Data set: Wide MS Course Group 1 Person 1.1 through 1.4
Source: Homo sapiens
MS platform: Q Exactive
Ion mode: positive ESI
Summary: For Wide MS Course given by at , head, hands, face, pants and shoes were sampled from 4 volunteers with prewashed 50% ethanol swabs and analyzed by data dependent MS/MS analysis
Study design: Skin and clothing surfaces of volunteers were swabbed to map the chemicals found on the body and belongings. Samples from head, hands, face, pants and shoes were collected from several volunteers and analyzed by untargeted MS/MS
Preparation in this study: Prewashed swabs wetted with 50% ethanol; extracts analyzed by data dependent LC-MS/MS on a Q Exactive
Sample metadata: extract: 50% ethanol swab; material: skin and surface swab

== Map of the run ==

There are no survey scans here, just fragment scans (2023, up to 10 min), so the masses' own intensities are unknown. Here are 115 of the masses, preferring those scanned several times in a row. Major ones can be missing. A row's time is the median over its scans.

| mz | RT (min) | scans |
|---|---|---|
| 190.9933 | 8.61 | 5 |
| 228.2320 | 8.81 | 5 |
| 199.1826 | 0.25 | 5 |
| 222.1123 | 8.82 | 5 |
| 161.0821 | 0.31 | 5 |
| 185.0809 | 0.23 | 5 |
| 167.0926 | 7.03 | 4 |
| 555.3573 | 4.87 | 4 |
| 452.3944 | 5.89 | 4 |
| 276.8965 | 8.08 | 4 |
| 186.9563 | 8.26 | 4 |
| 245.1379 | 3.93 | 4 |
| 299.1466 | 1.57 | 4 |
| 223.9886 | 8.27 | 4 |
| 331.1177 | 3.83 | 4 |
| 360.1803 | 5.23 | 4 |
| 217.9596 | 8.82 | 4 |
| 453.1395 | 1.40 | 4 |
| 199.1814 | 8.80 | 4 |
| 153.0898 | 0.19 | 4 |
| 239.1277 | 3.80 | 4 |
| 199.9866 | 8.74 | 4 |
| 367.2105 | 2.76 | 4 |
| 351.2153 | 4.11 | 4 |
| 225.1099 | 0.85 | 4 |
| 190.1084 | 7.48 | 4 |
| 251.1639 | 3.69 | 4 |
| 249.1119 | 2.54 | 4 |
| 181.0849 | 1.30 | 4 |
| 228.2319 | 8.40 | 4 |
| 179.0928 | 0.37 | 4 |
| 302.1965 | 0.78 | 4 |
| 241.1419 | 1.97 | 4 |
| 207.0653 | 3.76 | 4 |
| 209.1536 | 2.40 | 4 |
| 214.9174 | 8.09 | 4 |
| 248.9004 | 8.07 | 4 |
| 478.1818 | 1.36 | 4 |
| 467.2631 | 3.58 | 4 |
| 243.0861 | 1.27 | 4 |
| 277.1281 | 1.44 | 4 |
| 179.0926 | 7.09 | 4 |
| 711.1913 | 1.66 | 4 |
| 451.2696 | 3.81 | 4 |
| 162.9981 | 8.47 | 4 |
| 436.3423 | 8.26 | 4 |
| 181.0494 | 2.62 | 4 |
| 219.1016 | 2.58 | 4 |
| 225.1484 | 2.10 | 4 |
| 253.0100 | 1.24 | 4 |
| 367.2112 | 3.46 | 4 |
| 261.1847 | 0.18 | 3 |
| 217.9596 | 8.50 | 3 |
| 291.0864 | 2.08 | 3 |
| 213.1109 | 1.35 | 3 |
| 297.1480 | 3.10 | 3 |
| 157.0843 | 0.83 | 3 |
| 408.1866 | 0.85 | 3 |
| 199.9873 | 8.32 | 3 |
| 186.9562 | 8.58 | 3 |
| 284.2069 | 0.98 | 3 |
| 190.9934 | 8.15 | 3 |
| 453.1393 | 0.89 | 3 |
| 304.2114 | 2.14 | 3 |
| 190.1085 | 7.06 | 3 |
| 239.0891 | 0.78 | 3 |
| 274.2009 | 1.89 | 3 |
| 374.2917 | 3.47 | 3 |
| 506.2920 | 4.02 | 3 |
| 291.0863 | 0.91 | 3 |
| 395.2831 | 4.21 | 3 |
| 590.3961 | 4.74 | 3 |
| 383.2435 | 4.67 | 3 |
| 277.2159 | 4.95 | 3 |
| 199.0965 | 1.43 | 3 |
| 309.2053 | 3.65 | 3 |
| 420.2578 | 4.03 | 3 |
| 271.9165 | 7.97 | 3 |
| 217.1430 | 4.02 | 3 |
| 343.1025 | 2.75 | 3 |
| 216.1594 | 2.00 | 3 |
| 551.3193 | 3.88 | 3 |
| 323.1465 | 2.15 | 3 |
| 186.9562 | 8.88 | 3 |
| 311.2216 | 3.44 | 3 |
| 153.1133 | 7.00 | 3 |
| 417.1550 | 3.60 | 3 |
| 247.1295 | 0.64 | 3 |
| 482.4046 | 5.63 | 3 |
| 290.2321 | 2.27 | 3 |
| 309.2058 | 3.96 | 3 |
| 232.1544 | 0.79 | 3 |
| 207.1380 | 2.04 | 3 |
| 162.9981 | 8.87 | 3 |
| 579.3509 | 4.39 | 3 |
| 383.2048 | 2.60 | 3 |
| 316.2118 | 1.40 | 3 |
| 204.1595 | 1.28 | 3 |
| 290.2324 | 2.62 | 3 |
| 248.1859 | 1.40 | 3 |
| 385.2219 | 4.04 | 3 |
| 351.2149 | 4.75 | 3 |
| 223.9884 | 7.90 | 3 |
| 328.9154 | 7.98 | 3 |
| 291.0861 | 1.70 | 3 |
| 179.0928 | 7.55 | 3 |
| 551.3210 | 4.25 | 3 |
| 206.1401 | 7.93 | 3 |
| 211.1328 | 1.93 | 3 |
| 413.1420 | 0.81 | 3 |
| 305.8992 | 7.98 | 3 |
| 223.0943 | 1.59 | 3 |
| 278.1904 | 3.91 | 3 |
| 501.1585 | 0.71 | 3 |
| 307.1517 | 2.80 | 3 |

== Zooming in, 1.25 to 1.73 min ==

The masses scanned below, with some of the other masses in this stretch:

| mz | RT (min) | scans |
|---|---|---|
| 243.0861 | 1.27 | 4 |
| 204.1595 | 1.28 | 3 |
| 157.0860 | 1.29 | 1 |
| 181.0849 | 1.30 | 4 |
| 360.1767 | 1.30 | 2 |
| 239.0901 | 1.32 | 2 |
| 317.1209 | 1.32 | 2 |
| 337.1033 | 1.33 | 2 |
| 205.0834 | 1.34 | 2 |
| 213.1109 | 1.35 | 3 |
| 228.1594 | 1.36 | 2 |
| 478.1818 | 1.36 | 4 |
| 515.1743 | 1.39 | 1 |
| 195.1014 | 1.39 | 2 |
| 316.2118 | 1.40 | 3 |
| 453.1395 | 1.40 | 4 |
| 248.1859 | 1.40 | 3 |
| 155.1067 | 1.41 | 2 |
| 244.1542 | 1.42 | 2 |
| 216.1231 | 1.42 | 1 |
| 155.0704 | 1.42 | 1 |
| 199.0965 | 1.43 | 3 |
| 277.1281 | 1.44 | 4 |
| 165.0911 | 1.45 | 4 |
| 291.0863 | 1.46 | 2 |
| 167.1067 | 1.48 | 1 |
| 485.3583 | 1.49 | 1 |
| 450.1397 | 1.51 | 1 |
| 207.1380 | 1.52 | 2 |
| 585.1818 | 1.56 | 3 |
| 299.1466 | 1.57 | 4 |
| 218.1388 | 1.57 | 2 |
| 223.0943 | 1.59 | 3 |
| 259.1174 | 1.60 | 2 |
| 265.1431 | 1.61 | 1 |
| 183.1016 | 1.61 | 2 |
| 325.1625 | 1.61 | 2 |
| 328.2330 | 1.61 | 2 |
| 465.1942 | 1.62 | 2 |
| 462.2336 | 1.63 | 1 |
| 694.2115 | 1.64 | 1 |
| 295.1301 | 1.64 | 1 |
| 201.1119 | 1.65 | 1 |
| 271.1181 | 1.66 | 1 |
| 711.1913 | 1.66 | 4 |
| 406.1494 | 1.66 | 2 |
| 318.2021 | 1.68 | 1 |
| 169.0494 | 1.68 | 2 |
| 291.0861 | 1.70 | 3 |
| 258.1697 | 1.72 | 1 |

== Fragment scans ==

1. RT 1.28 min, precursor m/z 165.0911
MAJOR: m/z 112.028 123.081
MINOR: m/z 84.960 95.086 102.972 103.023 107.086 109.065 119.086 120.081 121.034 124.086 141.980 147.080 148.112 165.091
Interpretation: Assigned ions: 147.080 C10H11O+, 109.065 C7H9O+, 95.086 C7H11+. Likely formula C10H12O2 ([M+H]+, ion C10H13O2+).

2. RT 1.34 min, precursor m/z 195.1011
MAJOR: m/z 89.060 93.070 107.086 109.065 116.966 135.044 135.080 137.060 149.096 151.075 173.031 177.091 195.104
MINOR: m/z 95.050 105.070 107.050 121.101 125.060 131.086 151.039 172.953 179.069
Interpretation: Neutral losses: H2O to 177.091, CH2O2 to 149.096, CH2O2 + H2O to 131.086. Low-mass fragments fit 149.096 C10H13O+, 109.065 C7H9O+, 107.086 C8H11+, 93.070 C7H9+, 89.060 C4H9O2+. No formula scored well. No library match.

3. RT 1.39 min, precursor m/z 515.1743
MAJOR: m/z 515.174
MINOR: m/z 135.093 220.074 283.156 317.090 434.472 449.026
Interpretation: Tentative composition C21H32NaO13+. This scan alone may not settle the call.

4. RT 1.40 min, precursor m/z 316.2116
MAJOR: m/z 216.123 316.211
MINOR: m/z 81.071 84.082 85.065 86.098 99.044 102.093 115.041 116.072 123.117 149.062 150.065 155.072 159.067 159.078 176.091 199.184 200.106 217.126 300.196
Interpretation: Likely formula C16H29NO5 ([M+H]+, ion C16H30NO5+). This scan alone may not settle the call.
Possible structures for C16H29NO5 [M+H]+ (probability): COC(=O)CCC(=O)OCCN1C(C)(C)CC(O)CC1(C)C 44% | C=C(CC(=O)OC)OOCCN1C(C)(C)CC(O)CC1(C)C 5% | COC(=O)CCC(=O)OCCN1C(C)(C)CCC(O)C1(C)C 3% | something else 48%

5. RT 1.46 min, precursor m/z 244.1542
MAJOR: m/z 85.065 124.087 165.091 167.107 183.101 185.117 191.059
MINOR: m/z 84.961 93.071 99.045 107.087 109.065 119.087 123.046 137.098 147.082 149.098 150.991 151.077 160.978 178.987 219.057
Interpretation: Assigned ions: 183.101 C10H15O3+, 167.107 C10H15O2+, 165.091 C10H13O2+, 85.065 C5H9O+. Tentative composition C12H22NO4+.

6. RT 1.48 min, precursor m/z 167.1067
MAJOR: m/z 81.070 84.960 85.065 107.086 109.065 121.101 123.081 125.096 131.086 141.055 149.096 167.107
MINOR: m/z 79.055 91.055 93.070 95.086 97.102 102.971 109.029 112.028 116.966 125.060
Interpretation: Neutral losses: H2O to 149.096, 2 H2O to 131.086, C3H6 to 125.060, C2H4O2 to 107.086. Peaks explained: 109.065 C7H9O+, 107.086 C8H11+, 85.065 C5H9O+. Likely formula C10H14O2 ([M+H]+, ion C10H15O2+).

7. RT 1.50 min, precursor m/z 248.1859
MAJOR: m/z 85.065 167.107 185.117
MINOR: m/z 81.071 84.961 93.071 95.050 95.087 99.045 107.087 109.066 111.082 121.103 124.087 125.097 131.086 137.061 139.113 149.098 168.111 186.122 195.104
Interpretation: Likely formula C12H22O4 ([M+NH4]+, ion C12H26NO4+).

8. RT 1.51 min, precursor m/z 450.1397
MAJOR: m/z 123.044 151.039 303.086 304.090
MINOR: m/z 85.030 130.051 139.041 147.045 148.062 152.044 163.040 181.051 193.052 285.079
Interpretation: Fragment formulas: 303.086 C16H15O6+, 151.039 C8H7O3+, 123.044 C7H7O2+. Tentative composition C21H24NO10+.

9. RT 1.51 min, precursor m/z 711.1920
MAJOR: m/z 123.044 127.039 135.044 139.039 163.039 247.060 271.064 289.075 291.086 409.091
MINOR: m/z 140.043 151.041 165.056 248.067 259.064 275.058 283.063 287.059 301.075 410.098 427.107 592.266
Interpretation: Assigned ions: 247.060 C13H11O5+, 139.039 C7H7O3+, 127.039 C6H7O3+. Likely formula C35H34O16 ([M+H]+, ion C35H35O16+). Class: Flavonoids.
Possible structures for C35H34O16 [M+H]+ (probability): Oc1cc(O)c2c(c1)OC(c1ccc(O)c(O)c1)C(OC1OCC(O)C(O)C1O)C2c1c(O)cc(O)c2c1OC(c1ccc(O)c(O)c1)C(O)C2 (in silico) 16% | Oc1cc(O)c2c(c1)OC(c1ccc(O)c(O)c1)C(O)C2c1c(OC2OCC(O)C(O)C2O)cc(O)c2c1OC(c1ccc(O)c(O)c1)C(O)C2 6% | something else 78%

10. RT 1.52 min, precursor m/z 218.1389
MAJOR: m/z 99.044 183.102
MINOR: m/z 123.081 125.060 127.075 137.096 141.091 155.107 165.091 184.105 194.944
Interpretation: Assigned product ions: 183.102 C10H15O3+, 165.091 C10H13O2+, 155.107 C9H15O2+, 99.044 C5H7O2+. Likely formula C10H16O4 ([M+NH4]+, ion C10H20NO4+).
Possible structures for C10H16O4 [M+NH4]+ (probability): 6,9-dioxo-decanoic acid, CC(=O)CCC(=O)CCCCC(=O)O 18% | something else 82%

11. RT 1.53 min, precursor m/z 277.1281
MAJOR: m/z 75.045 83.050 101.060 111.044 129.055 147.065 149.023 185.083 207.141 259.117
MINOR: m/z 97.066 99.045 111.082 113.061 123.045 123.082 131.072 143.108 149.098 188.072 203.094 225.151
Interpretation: Peaks explained: 149.023 C8H5O3+, 129.055 C6H9O3+, 111.044 C6H7O2+, 101.060 C5H9O2+. Ion formula C12H21O7+; adduct and structure open.

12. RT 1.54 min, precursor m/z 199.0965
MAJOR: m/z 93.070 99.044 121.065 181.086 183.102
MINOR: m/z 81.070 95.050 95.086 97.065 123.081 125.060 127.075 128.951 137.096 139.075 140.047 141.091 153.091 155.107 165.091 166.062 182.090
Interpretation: Assigned product ions: 181.086 C10H13O3+, 99.044 C5H7O2+. Ion formula C10H15O4+; adduct and structure open.

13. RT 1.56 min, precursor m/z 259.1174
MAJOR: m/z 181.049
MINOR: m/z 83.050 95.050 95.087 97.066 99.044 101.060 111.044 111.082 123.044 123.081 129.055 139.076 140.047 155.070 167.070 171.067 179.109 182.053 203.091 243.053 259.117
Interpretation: Fragments: 181.049 C9H9O4+, 111.044 C6H7O2+. Ion formula C12H19O6+; adduct and structure open.

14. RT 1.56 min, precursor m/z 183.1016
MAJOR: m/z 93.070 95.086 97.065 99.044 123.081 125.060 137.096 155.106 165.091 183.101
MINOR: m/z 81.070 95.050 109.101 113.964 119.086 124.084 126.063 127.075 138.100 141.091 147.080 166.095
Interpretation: Comes out with scan 10, and together they fit one molecule, C10H16O4, as [M+NH4]+ there and [M+H-H2O]+ here. So this ion is probably C10H15O3+.

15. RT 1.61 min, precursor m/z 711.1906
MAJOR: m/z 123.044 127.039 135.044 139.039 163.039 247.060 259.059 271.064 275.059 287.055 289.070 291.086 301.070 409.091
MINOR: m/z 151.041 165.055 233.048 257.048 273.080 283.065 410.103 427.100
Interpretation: Fragments: 139.039 C7H7O3+, 127.039 C6H7O3+. Likely formula C35H34O16 ([M+H]+, ion C35H35O16+). Class: Flavonoids.
Possible structures for C35H34O16 [M+H]+ (probability): Oc1cc(O)c2c(c1)OC(c1ccc(O)c(O)c1)C(OC1OCC(O)C(O)C1O)C2c1c(O)cc(O)c2c1OC(c1ccc(O)c(O)c1)C(O)C2 (in silico) 16% | Oc1cc(O)c2c(c1)OC(c1ccc(O)c(O)c1)C(O)C2c1c(OC2OCC(O)C(O)C2O)cc(O)c2c1OC(c1ccc(O)c(O)c1)C(O)C2 6% | something else 78%

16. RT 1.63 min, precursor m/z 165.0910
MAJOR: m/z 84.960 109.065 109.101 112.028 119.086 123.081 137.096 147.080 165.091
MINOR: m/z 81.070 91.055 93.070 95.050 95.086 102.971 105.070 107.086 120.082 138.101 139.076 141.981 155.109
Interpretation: Neutral losses: H2O to 147.080, CO to 137.096, CH2O2 to 119.086, C2H4O2 to 105.070. Low-mass fragments fit 137.096 C9H13O+, 119.086 C9H11+, 109.101 C8H13+, 109.065 C7H9O+, 95.086 C7H11+. No formula scored well. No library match.

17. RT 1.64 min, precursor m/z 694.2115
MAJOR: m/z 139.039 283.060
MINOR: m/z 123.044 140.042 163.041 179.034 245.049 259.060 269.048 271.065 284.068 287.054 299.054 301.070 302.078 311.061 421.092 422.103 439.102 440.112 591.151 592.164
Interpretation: Low-mass fragments fit 139.039 C7H7O3+, 123.044 C7H7O2+. No formula scored well. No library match.

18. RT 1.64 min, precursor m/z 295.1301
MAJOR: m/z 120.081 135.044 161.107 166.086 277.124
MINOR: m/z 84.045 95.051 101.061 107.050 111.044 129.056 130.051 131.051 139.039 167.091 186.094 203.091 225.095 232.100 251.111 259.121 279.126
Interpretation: Tentative composition C14H19N2O5+. This scan alone may not settle the call.
Possible structures for C14H18N2O5 [M+H]+ (probability): Glutamylphenylalanine, NC(CCC(=O)NC(Cc1ccccc1)C(=O)O)C(=O)O 26% | something else 74%

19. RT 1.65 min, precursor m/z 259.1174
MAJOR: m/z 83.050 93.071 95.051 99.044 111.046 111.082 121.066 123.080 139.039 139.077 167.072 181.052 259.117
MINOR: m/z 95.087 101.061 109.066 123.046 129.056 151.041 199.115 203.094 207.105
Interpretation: Peaks explained: 139.039 C7H7O3+, 99.044 C5H7O2+, 83.050 C5H7O+. Ion formula C12H19O6+; adduct and structure open.

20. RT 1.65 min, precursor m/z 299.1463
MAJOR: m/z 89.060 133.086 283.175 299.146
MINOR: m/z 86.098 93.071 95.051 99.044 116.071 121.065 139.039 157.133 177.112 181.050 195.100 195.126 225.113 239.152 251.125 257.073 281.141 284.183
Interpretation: Low-mass fragments fit 157.133 C8H17N2O+, 133.086 C6H13O3+, 116.071 C5H10NO2+, 99.044 C5H7O2+, 89.060 C4H9O2+. No formula scored well. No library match.

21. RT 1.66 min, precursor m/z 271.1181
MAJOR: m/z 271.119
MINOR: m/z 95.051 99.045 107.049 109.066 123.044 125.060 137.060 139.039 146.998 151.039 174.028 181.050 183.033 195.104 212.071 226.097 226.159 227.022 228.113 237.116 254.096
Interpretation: Neutral losses: HNCO to 228.113, CH3NO to 226.097, C6H10O4 to 125.060, C6H10O5 to 109.066. Low-mass fragments fit 139.039 C7H7O3+, 125.060 C7H9O2+, 123.044 C7H7O2+, 107.049 C7H7O+. No formula scored well. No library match.

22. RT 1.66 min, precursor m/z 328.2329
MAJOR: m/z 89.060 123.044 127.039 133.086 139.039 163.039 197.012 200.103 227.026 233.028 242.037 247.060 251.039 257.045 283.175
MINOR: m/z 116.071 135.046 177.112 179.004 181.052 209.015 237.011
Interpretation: Neutral losses: C2H7N to 283.175. Tentative composition C14H34NO7+. This scan alone may not settle the call.

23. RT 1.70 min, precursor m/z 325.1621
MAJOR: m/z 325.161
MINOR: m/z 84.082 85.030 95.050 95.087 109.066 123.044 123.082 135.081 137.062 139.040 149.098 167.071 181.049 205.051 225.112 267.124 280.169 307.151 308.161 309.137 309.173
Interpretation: Neutral losses: H2O to 307.151. Assigned product ions: 307.151 C15H24NaO5+, 225.112 C12H17O4+, 139.040 C7H7O3+, 123.044 C7H7O2+. Likely formula C15H26O6 ([M+Na]+, ion C15H26NaO6+).

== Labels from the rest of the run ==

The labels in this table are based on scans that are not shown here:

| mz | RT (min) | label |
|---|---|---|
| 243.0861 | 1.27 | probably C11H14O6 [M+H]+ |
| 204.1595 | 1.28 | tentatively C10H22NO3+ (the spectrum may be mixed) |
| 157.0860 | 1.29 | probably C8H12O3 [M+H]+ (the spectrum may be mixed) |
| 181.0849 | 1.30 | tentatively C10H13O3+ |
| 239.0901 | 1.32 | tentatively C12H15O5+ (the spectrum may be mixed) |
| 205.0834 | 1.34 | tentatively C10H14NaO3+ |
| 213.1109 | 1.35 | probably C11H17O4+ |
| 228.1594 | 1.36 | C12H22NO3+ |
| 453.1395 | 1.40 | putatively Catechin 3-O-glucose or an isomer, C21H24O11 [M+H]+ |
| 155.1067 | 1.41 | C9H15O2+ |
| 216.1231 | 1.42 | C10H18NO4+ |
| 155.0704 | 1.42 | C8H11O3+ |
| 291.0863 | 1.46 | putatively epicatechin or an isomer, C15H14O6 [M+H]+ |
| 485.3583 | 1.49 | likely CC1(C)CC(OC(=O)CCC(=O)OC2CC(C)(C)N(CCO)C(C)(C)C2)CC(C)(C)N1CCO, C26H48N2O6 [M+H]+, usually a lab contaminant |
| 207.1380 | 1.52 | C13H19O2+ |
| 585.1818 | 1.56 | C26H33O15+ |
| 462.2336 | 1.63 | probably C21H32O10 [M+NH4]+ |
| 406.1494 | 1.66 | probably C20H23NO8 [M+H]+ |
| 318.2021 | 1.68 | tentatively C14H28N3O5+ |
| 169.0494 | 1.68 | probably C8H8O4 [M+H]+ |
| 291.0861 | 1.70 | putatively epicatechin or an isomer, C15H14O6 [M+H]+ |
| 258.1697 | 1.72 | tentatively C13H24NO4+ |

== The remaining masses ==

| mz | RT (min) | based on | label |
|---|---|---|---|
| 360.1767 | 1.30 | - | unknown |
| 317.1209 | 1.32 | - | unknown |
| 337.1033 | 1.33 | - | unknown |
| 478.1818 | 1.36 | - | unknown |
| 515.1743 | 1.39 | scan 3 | tentatively C21H32NaO13+ |
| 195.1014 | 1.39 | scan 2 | unknown |
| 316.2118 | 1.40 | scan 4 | probably C16H29NO5 [M+H]+ |
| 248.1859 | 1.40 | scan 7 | probably C12H22O4 [M+NH4]+ |
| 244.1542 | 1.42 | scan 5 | tentatively C12H22NO4+ |
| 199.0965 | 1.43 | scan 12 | C10H15O4+ |
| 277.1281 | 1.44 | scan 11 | C12H21O7+ |
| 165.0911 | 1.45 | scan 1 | probably C10H12O2 [M+H]+ |
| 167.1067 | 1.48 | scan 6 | probably C10H14O2 [M+H]+ |
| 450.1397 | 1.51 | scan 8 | tentatively C21H24NO10+ |
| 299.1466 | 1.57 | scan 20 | unknown |
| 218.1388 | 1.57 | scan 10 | probably C10H16O4 [M+NH4]+ |
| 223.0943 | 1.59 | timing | probably [M+Na]+ of the molecule that gives 218.1388 (C10H16O4) |
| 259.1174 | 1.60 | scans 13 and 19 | C12H19O6+ |
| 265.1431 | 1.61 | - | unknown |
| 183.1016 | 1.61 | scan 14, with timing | probably [M+H-H2O]+ of the molecule that gives 218.1388 (C10H16O4) |
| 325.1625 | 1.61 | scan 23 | probably C15H26O6 [M+Na]+ |
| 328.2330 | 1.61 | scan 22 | tentatively C14H34NO7+, in a PEG-type series, so probably a contaminant |
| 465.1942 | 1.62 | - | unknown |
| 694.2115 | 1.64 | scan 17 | unknown |
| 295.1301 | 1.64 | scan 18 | tentatively C14H19N2O5+ |
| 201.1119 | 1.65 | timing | probably [M+H]+ of the molecule that gives 218.1388 (C10H16O4) |
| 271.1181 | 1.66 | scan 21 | unknown |
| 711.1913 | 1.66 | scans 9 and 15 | probably C35H34O16 [M+H]+ |

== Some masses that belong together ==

- At 1.57 min, 4 masses probably come from one molecule, C10H16O4: 218.1388 [M+NH4]+, 201.1119 [M+H]+, 223.0943 [M+Na]+ and 183.1016 [M+H-H2O]+.